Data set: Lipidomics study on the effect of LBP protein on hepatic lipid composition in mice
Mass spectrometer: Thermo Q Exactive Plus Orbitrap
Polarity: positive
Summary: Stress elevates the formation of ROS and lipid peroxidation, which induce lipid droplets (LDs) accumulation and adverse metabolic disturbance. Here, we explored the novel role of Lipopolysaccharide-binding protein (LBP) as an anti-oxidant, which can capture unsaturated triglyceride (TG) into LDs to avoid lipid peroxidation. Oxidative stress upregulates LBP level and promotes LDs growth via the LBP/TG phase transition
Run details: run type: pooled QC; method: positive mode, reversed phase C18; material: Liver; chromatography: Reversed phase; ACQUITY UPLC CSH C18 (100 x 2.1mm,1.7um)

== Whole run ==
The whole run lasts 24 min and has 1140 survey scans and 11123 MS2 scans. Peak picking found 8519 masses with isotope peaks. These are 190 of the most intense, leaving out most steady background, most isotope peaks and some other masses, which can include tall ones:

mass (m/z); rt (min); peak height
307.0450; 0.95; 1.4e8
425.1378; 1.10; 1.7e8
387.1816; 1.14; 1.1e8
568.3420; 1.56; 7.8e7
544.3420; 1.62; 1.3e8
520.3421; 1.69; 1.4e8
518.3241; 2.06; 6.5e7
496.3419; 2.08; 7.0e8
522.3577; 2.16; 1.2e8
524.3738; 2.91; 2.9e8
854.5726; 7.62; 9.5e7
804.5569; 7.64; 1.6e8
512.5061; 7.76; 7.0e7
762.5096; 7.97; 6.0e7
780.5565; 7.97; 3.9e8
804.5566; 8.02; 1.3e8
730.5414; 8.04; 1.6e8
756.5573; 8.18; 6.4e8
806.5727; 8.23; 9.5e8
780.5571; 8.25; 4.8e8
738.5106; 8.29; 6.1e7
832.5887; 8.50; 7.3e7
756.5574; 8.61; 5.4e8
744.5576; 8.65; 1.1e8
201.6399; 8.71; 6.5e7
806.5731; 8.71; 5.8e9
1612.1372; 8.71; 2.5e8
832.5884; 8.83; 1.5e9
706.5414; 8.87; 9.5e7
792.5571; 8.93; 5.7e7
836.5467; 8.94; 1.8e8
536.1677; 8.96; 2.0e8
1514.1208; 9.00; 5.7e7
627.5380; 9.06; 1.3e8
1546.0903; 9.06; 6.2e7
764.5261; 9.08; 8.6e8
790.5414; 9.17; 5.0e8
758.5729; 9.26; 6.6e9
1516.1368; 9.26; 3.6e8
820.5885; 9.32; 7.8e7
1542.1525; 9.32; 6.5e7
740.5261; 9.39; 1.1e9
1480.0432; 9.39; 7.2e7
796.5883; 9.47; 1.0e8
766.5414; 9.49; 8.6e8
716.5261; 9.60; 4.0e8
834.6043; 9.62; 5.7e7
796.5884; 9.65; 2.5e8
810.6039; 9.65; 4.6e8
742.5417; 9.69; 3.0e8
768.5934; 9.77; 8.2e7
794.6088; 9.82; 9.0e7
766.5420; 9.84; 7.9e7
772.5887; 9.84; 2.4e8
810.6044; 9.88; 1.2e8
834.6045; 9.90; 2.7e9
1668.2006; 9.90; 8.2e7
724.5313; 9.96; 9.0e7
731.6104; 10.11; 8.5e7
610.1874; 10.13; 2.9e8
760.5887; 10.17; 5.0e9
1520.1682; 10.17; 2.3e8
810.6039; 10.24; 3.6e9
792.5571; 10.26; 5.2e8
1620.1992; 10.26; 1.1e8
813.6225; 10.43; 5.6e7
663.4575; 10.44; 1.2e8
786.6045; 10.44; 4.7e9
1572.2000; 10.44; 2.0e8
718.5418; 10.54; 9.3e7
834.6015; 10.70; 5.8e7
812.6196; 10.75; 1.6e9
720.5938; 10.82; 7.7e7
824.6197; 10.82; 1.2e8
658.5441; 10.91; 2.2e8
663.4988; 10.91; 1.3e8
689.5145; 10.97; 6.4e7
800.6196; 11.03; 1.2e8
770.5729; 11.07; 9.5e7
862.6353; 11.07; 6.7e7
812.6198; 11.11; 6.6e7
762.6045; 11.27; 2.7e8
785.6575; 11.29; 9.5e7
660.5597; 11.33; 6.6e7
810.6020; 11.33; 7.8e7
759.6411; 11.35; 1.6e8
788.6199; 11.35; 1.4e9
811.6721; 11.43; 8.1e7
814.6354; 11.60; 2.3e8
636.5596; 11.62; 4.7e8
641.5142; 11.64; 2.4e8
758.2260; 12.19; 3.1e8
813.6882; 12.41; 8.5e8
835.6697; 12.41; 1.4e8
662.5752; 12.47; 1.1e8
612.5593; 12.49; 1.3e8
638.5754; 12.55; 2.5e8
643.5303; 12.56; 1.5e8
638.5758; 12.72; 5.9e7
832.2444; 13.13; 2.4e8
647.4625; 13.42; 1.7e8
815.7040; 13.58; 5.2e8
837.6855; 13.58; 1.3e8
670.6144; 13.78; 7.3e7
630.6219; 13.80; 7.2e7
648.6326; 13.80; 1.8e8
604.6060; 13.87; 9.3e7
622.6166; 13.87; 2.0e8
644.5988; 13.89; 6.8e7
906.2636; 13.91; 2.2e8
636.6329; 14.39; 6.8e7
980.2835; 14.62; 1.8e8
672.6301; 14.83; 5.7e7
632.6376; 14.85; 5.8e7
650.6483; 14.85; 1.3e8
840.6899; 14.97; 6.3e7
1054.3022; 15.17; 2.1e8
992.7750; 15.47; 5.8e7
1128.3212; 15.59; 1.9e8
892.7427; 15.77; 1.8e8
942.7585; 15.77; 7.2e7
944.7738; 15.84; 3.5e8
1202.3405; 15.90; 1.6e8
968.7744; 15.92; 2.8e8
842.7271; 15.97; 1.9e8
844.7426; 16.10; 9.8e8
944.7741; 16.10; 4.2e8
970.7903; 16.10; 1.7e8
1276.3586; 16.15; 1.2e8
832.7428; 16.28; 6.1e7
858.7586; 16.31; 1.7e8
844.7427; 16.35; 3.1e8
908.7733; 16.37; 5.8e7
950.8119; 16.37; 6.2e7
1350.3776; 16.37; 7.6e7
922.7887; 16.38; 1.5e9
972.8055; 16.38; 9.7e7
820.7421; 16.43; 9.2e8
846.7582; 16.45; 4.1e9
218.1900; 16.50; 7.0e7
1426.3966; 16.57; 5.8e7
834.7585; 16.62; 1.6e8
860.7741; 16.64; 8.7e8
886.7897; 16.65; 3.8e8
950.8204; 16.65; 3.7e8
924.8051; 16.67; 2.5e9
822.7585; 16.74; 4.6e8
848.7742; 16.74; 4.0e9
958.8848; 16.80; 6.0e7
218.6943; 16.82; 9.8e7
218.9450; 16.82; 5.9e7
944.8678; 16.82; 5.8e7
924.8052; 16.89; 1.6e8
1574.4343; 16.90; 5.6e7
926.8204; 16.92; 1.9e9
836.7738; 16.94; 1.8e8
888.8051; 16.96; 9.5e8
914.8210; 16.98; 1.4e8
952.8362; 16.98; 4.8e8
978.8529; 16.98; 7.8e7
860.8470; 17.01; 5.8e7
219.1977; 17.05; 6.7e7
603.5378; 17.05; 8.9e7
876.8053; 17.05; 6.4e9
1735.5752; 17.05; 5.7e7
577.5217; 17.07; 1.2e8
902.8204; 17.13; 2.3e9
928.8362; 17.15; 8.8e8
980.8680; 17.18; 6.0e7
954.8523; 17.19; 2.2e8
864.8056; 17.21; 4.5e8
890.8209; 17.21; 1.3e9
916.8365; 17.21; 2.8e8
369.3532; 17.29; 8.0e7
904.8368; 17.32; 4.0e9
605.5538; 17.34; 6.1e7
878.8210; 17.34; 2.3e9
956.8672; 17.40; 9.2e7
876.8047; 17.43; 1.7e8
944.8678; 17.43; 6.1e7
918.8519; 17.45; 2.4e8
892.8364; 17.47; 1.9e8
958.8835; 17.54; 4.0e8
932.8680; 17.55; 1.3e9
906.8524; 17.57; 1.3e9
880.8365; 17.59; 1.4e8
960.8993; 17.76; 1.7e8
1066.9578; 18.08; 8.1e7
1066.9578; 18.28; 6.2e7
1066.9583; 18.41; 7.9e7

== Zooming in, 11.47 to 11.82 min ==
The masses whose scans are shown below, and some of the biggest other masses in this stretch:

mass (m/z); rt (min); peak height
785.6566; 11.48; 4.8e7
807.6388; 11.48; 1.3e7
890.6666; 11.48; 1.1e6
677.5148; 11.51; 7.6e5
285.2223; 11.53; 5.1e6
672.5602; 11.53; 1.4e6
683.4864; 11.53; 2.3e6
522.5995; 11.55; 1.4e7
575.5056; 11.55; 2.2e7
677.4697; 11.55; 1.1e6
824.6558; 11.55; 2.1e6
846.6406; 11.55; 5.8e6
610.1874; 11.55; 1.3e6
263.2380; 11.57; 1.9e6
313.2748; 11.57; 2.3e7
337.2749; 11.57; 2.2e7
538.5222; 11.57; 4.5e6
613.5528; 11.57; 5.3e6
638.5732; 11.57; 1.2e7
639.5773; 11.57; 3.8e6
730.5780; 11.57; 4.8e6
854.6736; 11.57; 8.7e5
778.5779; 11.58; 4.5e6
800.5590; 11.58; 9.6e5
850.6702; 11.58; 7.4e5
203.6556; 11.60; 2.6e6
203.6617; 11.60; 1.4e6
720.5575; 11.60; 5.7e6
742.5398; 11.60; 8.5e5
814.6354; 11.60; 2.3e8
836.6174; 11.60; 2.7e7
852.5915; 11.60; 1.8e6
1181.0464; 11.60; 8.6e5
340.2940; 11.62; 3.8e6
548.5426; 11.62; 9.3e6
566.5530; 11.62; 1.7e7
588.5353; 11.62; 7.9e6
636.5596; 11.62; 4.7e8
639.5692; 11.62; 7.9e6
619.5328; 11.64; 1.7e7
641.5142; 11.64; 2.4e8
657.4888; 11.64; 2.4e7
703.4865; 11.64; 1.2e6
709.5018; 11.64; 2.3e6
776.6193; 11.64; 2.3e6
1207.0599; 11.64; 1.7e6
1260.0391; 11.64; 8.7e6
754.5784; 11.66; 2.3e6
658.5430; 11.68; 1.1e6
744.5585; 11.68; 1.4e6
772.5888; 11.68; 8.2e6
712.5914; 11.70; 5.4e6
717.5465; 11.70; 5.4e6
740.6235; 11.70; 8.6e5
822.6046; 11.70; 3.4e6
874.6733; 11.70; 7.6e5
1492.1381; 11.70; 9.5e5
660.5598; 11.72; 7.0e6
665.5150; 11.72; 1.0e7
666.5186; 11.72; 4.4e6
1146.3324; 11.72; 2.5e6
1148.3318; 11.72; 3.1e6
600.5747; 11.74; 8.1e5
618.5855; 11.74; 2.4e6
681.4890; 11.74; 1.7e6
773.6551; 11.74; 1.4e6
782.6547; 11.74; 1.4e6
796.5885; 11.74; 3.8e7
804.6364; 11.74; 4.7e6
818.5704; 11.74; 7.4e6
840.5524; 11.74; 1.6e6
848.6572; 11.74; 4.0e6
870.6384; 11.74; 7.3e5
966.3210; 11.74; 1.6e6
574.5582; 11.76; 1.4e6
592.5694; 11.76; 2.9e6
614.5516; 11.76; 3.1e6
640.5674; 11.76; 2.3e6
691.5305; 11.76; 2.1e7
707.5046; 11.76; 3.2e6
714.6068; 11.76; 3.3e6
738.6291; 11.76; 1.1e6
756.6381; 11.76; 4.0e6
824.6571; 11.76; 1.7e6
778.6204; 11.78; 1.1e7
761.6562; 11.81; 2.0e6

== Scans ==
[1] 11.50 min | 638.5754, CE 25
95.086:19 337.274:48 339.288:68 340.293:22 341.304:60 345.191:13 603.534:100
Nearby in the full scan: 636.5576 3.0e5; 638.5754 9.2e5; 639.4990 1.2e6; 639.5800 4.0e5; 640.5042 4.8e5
Ion formula C39H76NO5+; adduct and structure open. This scan alone may not settle the call.

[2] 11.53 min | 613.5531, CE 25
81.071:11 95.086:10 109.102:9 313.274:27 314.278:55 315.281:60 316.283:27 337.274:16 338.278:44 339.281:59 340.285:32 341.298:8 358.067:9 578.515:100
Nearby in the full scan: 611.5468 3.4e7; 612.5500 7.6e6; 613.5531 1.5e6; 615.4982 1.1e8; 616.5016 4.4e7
Low-mass fragments fit 109.102 C8H13+, 95.086 C7H11+, 81.071 C6H9+.

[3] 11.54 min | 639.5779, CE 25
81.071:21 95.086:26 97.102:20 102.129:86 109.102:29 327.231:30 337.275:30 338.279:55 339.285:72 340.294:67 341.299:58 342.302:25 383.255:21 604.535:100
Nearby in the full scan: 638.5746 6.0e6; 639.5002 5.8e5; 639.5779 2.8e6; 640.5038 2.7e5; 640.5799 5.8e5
Ion formula C39H76NO5+; adduct and structure open. The selected precursor is its M+1 isotope peak.

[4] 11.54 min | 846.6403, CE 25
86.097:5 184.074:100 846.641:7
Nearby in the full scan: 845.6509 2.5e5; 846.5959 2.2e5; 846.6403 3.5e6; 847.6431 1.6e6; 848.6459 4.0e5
Level 3: PC O-42:7 | C50H88NO7P | [M+H]+.
Peaks:
- 86.097 C5H12N+
- 184.074 C5H15NO4P+
- 846.641 C50H89NO7P+ (precursor)

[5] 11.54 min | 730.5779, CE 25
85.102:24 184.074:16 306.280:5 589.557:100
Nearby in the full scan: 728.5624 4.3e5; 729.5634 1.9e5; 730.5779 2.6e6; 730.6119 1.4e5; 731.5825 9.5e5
Ion formula C41H81NO7P+; adduct and structure open.

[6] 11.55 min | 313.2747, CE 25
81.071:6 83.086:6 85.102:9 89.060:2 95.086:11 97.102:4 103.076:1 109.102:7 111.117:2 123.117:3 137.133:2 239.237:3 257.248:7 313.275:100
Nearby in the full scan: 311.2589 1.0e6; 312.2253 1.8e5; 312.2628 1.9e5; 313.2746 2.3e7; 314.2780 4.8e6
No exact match. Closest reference: MG 14:0 ([M+H-H2O]+ 285.2424), shifted by +28.0313 (+C2H4). (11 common, 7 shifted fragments) That gives C19H37O3+. The scaffold is a hypothesis.
Peaks:
- 81.071 C6H9+
- 83.086 C6H11+
- 85.102 C6H13+
- 95.086 C7H11+
- 97.102 C7H13+
- 103.076 C5H11O2+
- 109.102 C8H13+
- 111.117 C8H15+
- 123.117 C9H15+
- 137.133 C10H17+
- 313.275 C19H37O3+ (precursor)

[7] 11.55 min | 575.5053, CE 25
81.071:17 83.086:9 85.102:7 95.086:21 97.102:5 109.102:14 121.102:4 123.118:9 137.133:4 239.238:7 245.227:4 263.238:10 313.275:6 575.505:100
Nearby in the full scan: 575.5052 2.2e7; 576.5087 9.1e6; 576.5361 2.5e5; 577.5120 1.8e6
Ion C37H67O4+, likely [M+H-H2O]+ of C37H68O5; structure open.
Peaks:
- 81.071 C6H9+
- 83.086 C6H11+
- 85.102 C6H13+
- 95.086 C7H11+
- 97.102 C7H13+
- 109.102 C8H13+
- 121.102 C9H13+
- 123.118 C9H15+
- 137.133 C10H17+
- 575.505 C37H67O4+ (precursor)

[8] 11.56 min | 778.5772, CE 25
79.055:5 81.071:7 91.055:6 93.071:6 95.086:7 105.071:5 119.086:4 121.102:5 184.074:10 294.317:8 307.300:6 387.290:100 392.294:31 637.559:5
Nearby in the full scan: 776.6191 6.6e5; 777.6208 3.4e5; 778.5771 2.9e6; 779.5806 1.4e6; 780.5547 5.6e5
Ion formula C45H81NO7P+; adduct and structure open.

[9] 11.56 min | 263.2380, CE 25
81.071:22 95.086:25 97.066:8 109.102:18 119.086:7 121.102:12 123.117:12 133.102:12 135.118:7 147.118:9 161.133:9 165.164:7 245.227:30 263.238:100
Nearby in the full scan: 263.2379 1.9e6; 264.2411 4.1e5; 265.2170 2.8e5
Precursor loses H2O to 245.227. Low-mass fragments fit 147.118 C11H15+, 135.118 C10H15+, 133.102 C10H13+, 123.117 C9H15+, 121.102 C9H13+, 119.086 C9H11+, 109.102 C8H13+, 97.066 C6H9O+, 95.086 C7H11+, 81.071 C6H9+.

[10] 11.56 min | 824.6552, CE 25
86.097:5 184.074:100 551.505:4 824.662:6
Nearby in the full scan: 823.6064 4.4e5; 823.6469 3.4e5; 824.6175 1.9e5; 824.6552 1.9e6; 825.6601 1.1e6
Lipid: PC O-40:4 (C48H90NO7P, [M+H]+). Only the total of carbons and double bonds is known.
Peaks:
- 86.097 C5H12N+
- 184.074 C5H15NO4P+
- 824.662 C48H91NO7P+ (precursor)

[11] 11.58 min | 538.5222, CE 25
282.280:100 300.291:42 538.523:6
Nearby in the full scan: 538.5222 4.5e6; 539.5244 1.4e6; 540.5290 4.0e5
Ion formula C34H68NO3+; adduct and structure open.

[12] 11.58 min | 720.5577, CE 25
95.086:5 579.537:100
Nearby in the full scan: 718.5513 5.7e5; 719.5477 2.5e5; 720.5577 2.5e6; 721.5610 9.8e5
phosphatidylethanolamine; PE 34:0; C39H78NO8P; [M+H]+. Sum composition; the individual chains are not resolved.
Peaks:
- 95.086 C7H11+

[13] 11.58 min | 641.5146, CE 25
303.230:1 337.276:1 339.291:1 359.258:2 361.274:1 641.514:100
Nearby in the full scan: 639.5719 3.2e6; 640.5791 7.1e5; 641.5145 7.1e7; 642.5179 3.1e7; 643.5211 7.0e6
Ion C39H70NaO5+, likely [M+Na]+ of C39H70O5; structure open.
Peaks:
- 337.276 C21H37O3+
- 359.258 C21H36NaO3+
- 361.274 C21H38NaO3+
- 641.514 C39H70NaO5+ (precursor)

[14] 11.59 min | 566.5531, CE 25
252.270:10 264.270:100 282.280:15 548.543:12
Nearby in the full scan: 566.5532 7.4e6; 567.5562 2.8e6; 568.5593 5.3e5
The fragments point to ceramide: Cer 18:1;O2/18:0, C36H71NO3, [M+H]+. Double-bond positions are not determined.
Peaks:
- 548.543 C36H70NO2+ (loss of H2O)

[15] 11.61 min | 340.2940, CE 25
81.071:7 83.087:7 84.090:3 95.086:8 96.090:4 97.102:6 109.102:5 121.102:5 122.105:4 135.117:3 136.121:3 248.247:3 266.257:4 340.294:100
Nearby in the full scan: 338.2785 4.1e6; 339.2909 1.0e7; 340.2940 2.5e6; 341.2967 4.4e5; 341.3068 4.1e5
[M+H-H2O]+ of MG 18:1, C21H40O4. The selected precursor is its M+1 isotope peak.

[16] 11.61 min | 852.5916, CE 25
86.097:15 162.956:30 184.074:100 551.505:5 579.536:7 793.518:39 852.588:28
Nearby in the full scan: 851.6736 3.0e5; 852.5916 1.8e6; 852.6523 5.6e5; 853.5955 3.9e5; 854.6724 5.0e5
Probably PC 38:2, C46H88NO8P, as [M+K]+. Another ion of the same compound would help confirm this.
Peaks:
- 86.097 C5H12N+
- 162.956 C2H5KO4P+
- 793.518 C43H79KO8P+ (loss of C3H9N)
- 852.588 C46H88KNO8P+ (precursor)

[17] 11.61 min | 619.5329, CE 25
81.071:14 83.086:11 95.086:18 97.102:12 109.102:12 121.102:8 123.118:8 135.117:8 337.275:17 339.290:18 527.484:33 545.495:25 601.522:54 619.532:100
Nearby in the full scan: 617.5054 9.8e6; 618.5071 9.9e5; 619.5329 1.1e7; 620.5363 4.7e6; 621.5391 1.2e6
Appears at about the same time as scan 13, and together they fit one molecule, C39H70O5, as [M+Na]+ there and [M+H]+ here. The ion is then C39H71O5+.

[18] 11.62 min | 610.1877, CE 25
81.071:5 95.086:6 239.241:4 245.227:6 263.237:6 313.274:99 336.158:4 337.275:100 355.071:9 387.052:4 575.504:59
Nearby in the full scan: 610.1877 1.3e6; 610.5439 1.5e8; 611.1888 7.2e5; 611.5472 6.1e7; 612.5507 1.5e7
Reads as siloxane background ion. This scan alone may not settle the call. The spectrum may be mixed.

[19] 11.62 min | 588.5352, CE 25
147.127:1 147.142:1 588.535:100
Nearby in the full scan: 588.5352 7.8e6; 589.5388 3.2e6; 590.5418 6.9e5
Comes out with scan 14, and together they fit one molecule, C36H71NO3, as [M+H]+ there and [M+Na]+ here. Tentatively the lipid Cer 36:1;O2 (C36H71NO3, [M+Na]+). Another ion of the same compound would help confirm this.

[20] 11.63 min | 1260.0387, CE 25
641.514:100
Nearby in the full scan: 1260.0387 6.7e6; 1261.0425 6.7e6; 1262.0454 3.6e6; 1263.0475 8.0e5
Elutes with scan 13, and the two masses fit one molecule, C39H70O5, as [M+Na]+ there and [2M+Na]+ here. The ion is then C78H140NaO10+.

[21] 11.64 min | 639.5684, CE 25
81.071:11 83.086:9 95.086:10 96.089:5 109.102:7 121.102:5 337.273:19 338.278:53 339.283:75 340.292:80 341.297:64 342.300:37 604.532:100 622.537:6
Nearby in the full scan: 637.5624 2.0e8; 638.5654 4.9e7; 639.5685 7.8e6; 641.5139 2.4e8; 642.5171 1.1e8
Precursor loses H2O + NH3 to 604.532. Low-mass fragments fit 121.102 C9H13+, 109.102 C8H13+, 95.086 C7H11+, 83.086 C6H11+, 81.071 C6H9+.

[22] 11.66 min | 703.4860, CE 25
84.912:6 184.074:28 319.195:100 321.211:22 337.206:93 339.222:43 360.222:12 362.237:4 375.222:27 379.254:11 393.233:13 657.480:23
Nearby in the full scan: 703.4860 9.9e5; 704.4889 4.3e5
Tentative formulas, best first: C40H68N2O6P+ 0.21.

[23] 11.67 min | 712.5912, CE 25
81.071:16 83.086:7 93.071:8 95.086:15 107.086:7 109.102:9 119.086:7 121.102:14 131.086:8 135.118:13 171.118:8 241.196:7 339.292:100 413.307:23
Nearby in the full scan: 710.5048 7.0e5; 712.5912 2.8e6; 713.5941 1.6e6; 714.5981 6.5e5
Lipid: DG 18:1_24:6 (C45H74O5, [M+NH4]+).
Peaks:
- 81.071 C6H9+
- 83.086 C6H11+
- 93.071 C7H9+
- 95.086 C7H11+
- 107.086 C8H11+
- 109.102 C8H13+
- 119.086 C9H11+
- 121.102 C9H13+
- 131.086 C10H11+
- 135.118 C10H15+
- 171.118 C13H15+
- 241.196 C18H25+
- 339.292 C21H39O3+
- 413.307 C27H41O3+

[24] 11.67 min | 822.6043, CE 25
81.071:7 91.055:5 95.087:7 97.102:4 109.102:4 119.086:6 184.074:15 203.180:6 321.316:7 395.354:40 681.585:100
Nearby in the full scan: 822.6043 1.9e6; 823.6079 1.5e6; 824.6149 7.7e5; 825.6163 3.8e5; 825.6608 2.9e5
Ion formula C47H85NO8P+; adduct and structure open.

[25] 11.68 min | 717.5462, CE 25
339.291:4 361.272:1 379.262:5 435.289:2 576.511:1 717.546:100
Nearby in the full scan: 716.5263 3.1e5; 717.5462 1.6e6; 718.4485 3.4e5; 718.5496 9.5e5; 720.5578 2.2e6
Appears at about the same time as scan 23, and the two masses fit one molecule, C45H74O5, as [M+NH4]+ there and [M+Na]+ here. The ion is then C45H74NaO5+.
Peaks:
- 339.291 C19H40NaO3+
- 379.262 C24H36NaO2+
- 435.289 C27H40NaO3+
- 717.546 C45H74NaO5+ (precursor)

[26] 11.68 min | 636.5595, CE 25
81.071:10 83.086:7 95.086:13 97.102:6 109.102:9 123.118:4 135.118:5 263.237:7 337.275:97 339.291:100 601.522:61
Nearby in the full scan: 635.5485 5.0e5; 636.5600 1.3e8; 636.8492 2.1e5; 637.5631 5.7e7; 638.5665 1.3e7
Comes out with scan 13, and together they fit one molecule, C39H70O5, as [M+Na]+ there and [M+NH4]+ here. Level 3: DG 18:1_18:2 | C39H70O5 | [M+NH4]+. Double-bond positions are not determined.
Peaks:
- 81.071 C6H9+
- 83.086 C6H11+
- 95.086 C7H11+
- 97.102 C7H13+
- 109.102 C8H13+
- 123.118 C9H15+
- 135.118 C10H15+

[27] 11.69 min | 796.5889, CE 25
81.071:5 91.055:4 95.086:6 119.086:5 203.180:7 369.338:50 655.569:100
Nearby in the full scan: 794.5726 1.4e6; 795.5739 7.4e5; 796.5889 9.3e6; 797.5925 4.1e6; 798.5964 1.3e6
Lipid: PE 40:4 (C45H82NO8P, [M+H]+). Only the total of carbons and double bonds is known.
Peaks:
- 81.071 C6H9+
- 91.055 C7H7+
- 95.086 C7H11+
- 119.086 C9H11+
- 203.180 C15H23+

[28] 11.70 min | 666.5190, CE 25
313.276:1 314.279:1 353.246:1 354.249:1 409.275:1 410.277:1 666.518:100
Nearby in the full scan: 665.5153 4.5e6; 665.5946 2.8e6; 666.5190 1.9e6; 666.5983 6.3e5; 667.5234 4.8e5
Ion formula probably C41H70NaO5+. The selected precursor is its M+1 isotope peak.

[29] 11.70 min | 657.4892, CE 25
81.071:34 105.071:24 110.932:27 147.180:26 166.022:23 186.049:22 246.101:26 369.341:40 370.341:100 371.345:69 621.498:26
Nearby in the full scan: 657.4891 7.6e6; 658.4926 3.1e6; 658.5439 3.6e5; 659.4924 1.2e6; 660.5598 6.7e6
Comes out with scan 26, and together they fit one molecule, C39H70O5, as [M+NH4]+ there and [M+K]+ here. The ion is then C39H70KO5+.

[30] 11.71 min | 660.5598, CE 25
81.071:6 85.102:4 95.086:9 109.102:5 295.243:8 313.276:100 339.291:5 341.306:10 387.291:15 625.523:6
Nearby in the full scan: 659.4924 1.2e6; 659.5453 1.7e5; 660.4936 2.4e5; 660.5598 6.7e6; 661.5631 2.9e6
Lipid: DG 16:0_22:5 (C41H70O5, [M+NH4]+). Double-bond positions are not determined.
Peaks:
- 81.071 C6H9+
- 85.102 C6H13+
- 95.086 C7H11+
- 109.102 C8H13+
- 313.276 C19H37O3+
- 339.291 C21H39O3+
- 625.523 C41H69O4+ (loss of H2O + NH3)

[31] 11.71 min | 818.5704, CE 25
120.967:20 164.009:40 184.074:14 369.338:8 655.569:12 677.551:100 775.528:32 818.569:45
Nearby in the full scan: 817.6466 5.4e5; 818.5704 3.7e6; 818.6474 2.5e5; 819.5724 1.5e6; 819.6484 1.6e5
Elutes with scan 27, and together they fit one molecule, C45H82NO8P, as [M+H]+ there and [M+Na]+ here. The ion is then C45H82NNaO8P+.
Peaks:
- 164.009 C2H8NNaO4P+
- 655.569 C41H76NaO4+
- 677.551 C43H74NaO4+
- 775.528 C43H77NaO8P+ (loss of C2H5N)
- 818.569 C45H82NNaO8P+ (precursor)

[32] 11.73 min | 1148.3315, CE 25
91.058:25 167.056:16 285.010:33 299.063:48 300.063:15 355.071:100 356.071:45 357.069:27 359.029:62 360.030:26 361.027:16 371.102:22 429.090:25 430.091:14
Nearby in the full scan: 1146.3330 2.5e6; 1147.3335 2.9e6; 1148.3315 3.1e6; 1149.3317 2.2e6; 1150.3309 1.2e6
Reads as siloxane background ion.

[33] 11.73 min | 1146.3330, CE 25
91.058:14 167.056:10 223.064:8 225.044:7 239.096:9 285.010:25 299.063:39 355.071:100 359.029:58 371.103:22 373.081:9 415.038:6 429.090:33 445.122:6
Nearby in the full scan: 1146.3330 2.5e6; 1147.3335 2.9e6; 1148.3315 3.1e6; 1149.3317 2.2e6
Reads as siloxane background ion.

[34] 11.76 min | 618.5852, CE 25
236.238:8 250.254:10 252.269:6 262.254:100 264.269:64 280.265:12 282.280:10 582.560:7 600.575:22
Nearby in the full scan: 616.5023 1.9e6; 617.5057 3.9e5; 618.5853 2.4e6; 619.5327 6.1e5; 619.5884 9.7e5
Fragments are those of a ceramide. Mass fits Cer 40:3;O2, C40H75NO3, as [M+H]+.
Peaks:
- 282.280 C18H36NO+
- 600.575 C40H74NO2+ (loss of H2O)

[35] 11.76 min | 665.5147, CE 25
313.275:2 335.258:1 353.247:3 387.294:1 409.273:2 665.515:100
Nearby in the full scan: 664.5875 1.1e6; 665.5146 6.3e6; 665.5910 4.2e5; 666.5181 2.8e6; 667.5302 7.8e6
Elutes with scan 30, and the two masses fit one molecule, C41H70O5, as [M+NH4]+ there and [M+Na]+ here. So this ion is probably C41H70NaO5+.
Peaks:
- 335.258 C19H36NaO3+
- 353.247 C22H34NaO2+
- 387.294 C25H39O3+
- 665.515 C41H70NaO5+ (precursor)

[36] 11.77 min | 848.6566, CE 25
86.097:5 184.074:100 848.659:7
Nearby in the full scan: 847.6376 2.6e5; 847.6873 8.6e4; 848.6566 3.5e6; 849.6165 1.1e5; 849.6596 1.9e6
Ion C50H91NO7P+, likely [M+H]+ of C50H90NO7P; structure open.
Peaks:
- 86.097 C5H12N+
- 184.074 C5H15NO4P+
- 848.659 C50H91NO7P+ (precursor)

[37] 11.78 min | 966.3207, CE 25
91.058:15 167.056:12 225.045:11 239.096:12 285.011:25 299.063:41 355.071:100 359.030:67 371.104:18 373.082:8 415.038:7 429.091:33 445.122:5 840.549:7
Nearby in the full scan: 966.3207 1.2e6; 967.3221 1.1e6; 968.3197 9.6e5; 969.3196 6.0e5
Reads as siloxane background ion.

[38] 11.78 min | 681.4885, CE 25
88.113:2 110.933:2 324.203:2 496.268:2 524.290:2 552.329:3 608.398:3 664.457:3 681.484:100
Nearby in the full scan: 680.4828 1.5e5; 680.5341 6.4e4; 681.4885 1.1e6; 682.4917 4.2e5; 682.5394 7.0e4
Elutes with scan 30, and the two masses fit one molecule, C41H70O5, as [M+NH4]+ there and [M+K]+ here. From this scan alone: Ion formula probably C42H67NO4P+. The selected precursor is its M+1 isotope peak.

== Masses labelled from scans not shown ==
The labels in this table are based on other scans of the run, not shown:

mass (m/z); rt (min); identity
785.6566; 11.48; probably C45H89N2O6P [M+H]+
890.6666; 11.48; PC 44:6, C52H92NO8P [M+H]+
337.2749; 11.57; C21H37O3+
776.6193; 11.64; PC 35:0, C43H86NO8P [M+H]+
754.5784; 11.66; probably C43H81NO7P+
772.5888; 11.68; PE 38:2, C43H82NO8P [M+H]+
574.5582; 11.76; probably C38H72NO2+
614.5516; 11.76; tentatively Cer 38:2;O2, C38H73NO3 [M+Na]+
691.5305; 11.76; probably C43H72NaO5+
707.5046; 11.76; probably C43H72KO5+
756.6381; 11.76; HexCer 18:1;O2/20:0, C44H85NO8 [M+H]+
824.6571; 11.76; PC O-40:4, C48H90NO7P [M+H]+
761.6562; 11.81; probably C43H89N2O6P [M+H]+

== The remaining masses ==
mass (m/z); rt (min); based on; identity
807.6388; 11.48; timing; probably [M+Na]+ of the molecule that gives 785.6566 (C45H89N2O6P)
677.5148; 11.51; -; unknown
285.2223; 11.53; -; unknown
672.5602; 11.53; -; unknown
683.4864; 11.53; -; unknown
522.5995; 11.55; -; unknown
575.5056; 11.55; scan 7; probably C37H68O5 [M+H-H2O]+
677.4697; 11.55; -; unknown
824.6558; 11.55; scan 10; PC O-40:4, C48H90NO7P [M+H]+
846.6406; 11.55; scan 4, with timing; PC O-42:7, C50H88NO7P [M+H]+, though it may just be [M+Na]+ of the molecule that gives 824.6558 (PC O-40:4)
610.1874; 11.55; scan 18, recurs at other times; probably a siloxane background ion (perhaps background, or a peak's tail)
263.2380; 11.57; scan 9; unknown
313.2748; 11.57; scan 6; C19H37O3+
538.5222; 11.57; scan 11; probably C34H68NO3+
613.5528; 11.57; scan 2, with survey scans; probably an isotope peak of 610.5437
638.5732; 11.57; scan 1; probably C39H76NO5+
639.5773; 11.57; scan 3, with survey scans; probably an isotope peak of 638.5732
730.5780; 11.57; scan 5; probably C41H81NO7P+
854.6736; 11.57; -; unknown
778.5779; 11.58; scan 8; probably C45H81NO7P+
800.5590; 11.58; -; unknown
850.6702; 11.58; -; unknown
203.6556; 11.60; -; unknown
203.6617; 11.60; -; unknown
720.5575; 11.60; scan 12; PE 34:0, C39H78NO8P [M+H]+
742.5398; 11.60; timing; probably [M+Na]+ of the molecule that gives 720.5575 (PE 34:0)
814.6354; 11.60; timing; probably [M+H]+ of the molecule that gives 852.5915 (likely PC 38:2)
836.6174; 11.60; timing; probably [M+Na]+ of the molecule that gives 852.5915 (likely PC 38:2)
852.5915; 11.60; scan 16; likely PC 38:2, C46H88NO8P [M+K]+
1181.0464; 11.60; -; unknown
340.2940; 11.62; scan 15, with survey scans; probably an isotope peak of 339.2907
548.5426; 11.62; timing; probably [M+H-H2O]+ of the molecule that gives 566.5530 (Cer 18:1;O2/18:0)
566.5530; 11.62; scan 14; Cer 18:1;O2/18:0, C36H71NO3 [M+H]+
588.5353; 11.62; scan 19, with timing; probably [M+Na]+ of the molecule that gives 566.5530 (Cer 18:1;O2/18:0)
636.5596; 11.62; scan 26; DG 18:1_18:2, C39H70O5 [M+NH4]+
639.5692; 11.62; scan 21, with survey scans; probably an isotope peak of 636.5596
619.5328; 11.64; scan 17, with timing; probably [M+H]+ of the molecule that gives 636.5596 (DG 18:1_18:2)
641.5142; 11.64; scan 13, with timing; probably [M+Na]+ of the molecule that gives 636.5596 (DG 18:1_18:2)
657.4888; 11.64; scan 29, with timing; probably [M+K]+ of the molecule that gives 636.5596 (DG 18:1_18:2)
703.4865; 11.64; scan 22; unknown
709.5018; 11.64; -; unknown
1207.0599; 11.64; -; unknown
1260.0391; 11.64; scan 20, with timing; probably [2M+Na]+ of the molecule that gives 636.5596 (DG 18:1_18:2)
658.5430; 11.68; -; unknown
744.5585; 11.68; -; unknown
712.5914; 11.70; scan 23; DG 18:1_24:6, C45H74O5 [M+NH4]+
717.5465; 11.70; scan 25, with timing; probably [M+Na]+ of the molecule that gives 712.5914 (DG 18:1_24:6)
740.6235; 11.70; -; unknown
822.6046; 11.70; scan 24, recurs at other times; probably C47H85NO8P+ (perhaps background, or a peak's tail)
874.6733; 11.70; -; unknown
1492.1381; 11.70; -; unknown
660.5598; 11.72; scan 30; DG 16:0_22:5, C41H70O5 [M+NH4]+
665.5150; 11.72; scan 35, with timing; probably [M+Na]+ of the molecule that gives 660.5598 (DG 16:0_22:5)
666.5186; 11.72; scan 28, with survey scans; probably an isotope peak of 665.5150
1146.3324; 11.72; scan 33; probably a siloxane background ion
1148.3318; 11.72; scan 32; probably a siloxane background ion
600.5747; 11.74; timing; probably [M+H-H2O]+ of the molecule that gives 618.5855 (Cer 40:3;O2)
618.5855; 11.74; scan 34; Cer 40:3;O2, C40H75NO3 [M+H]+
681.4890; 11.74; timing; probably [M+K]+ of the molecule that gives 660.5598 (DG 16:0_22:5)
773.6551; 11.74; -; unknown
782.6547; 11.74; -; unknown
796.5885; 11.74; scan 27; PE 40:4, C45H82NO8P [M+H]+
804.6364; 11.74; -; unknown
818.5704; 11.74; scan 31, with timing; probably [M+Na]+ of the molecule that gives 796.5885 (PE 40:4)
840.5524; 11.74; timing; probably [M+2Na-H]+ of the molecule that gives 796.5885 (PE 40:4)
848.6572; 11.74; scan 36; probably C50H90NO7P [M+H]+
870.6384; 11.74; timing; probably [M+Na]+ of the molecule that gives 848.6572 (C50H90NO7P)
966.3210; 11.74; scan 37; probably a siloxane background ion
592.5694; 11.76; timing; probably [M+H]+ of the molecule that gives 614.5516 (tentatively Cer 38:2;O2)
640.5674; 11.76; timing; probably [M+Na]+ of the molecule that gives 618.5855 (Cer 40:3;O2)
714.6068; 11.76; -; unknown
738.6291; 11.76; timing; probably [M+H-H2O]+ of the molecule that gives 756.6381 (HexCer 18:1;O2/20:0)
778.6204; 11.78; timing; probably [M+Na]+ of the molecule that gives 756.6381 (HexCer 18:1;O2/20:0)

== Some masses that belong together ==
- At 11.48 min, 2 masses probably come from one molecule, C45H89N2O6P: 785.6566 [M+H]+ and 807.6388 [M+Na]+.
- At 11.60 min, 2 masses probably come from one molecule, PE 34:0 (C39H78NO8P): 720.5575 [M+H]+ and 742.5398 [M+Na]+.
- At 11.60 min, 3 masses probably come from one molecule, likely PC 38:2 (C46H88NO8P): 852.5915 [M+K]+, 814.6354 [M+H]+ and 836.6174 [M+Na]+.
- At 11.62 min, 5 masses probably come from one molecule, DG 18:1_18:2 (C39H70O5): 636.5596 [M+NH4]+, 619.5328 [M+H]+, 641.5142 [M+Na]+, 657.4888 [M+K]+ and 1260.0391 [2M+Na]+.
- At 11.62 min, 3 masses probably come from one molecule, Cer 18:1;O2/18:0 (C36H71NO3): 566.5530 [M+H]+, 588.5353 [M+Na]+ and 548.5426 [M+H-H2O]+.
- At 11.70 min, 2 masses probably come from one molecule, DG 18:1_24:6 (C45H74O5): 712.5914 [M+NH4]+ and 717.5465 [M+Na]+.
- At 11.72 min, 3 masses probably come from one molecule, DG 16:0_22:5 (C41H70O5): 660.5598 [M+NH4]+, 665.5150 [M+Na]+ and 681.4890 [M+K]+.
- At 11.74 min, 3 masses probably come from one molecule, PE 40:4 (C45H82NO8P): 796.5885 [M+H]+, 818.5704 [M+Na]+ and 840.5524 [M+2Na-H]+.
- At 11.74 min, 3 masses probably come from one molecule, Cer 40:3;O2 (C40H75NO3): 618.5855 [M+H]+, 640.5674 [M+Na]+ and 600.5747 [M+H-H2O]+.
- At 11.74 min, 2 masses probably come from one molecule, C50H90NO7P: 848.6572 [M+H]+ and 870.6384 [M+Na]+.
- At 11.76 min, 3 masses probably come from one molecule, HexCer 18:1;O2/20:0 (C44H85NO8): 756.6381 [M+H]+, 778.6204 [M+Na]+ and 738.6291 [M+H-H2O]+.
- At 11.76 min, 2 masses probably come from one molecule, tentatively Cer 38:2;O2 (C38H73NO3): 614.5516 [M+Na]+ and 592.5694 [M+H]+.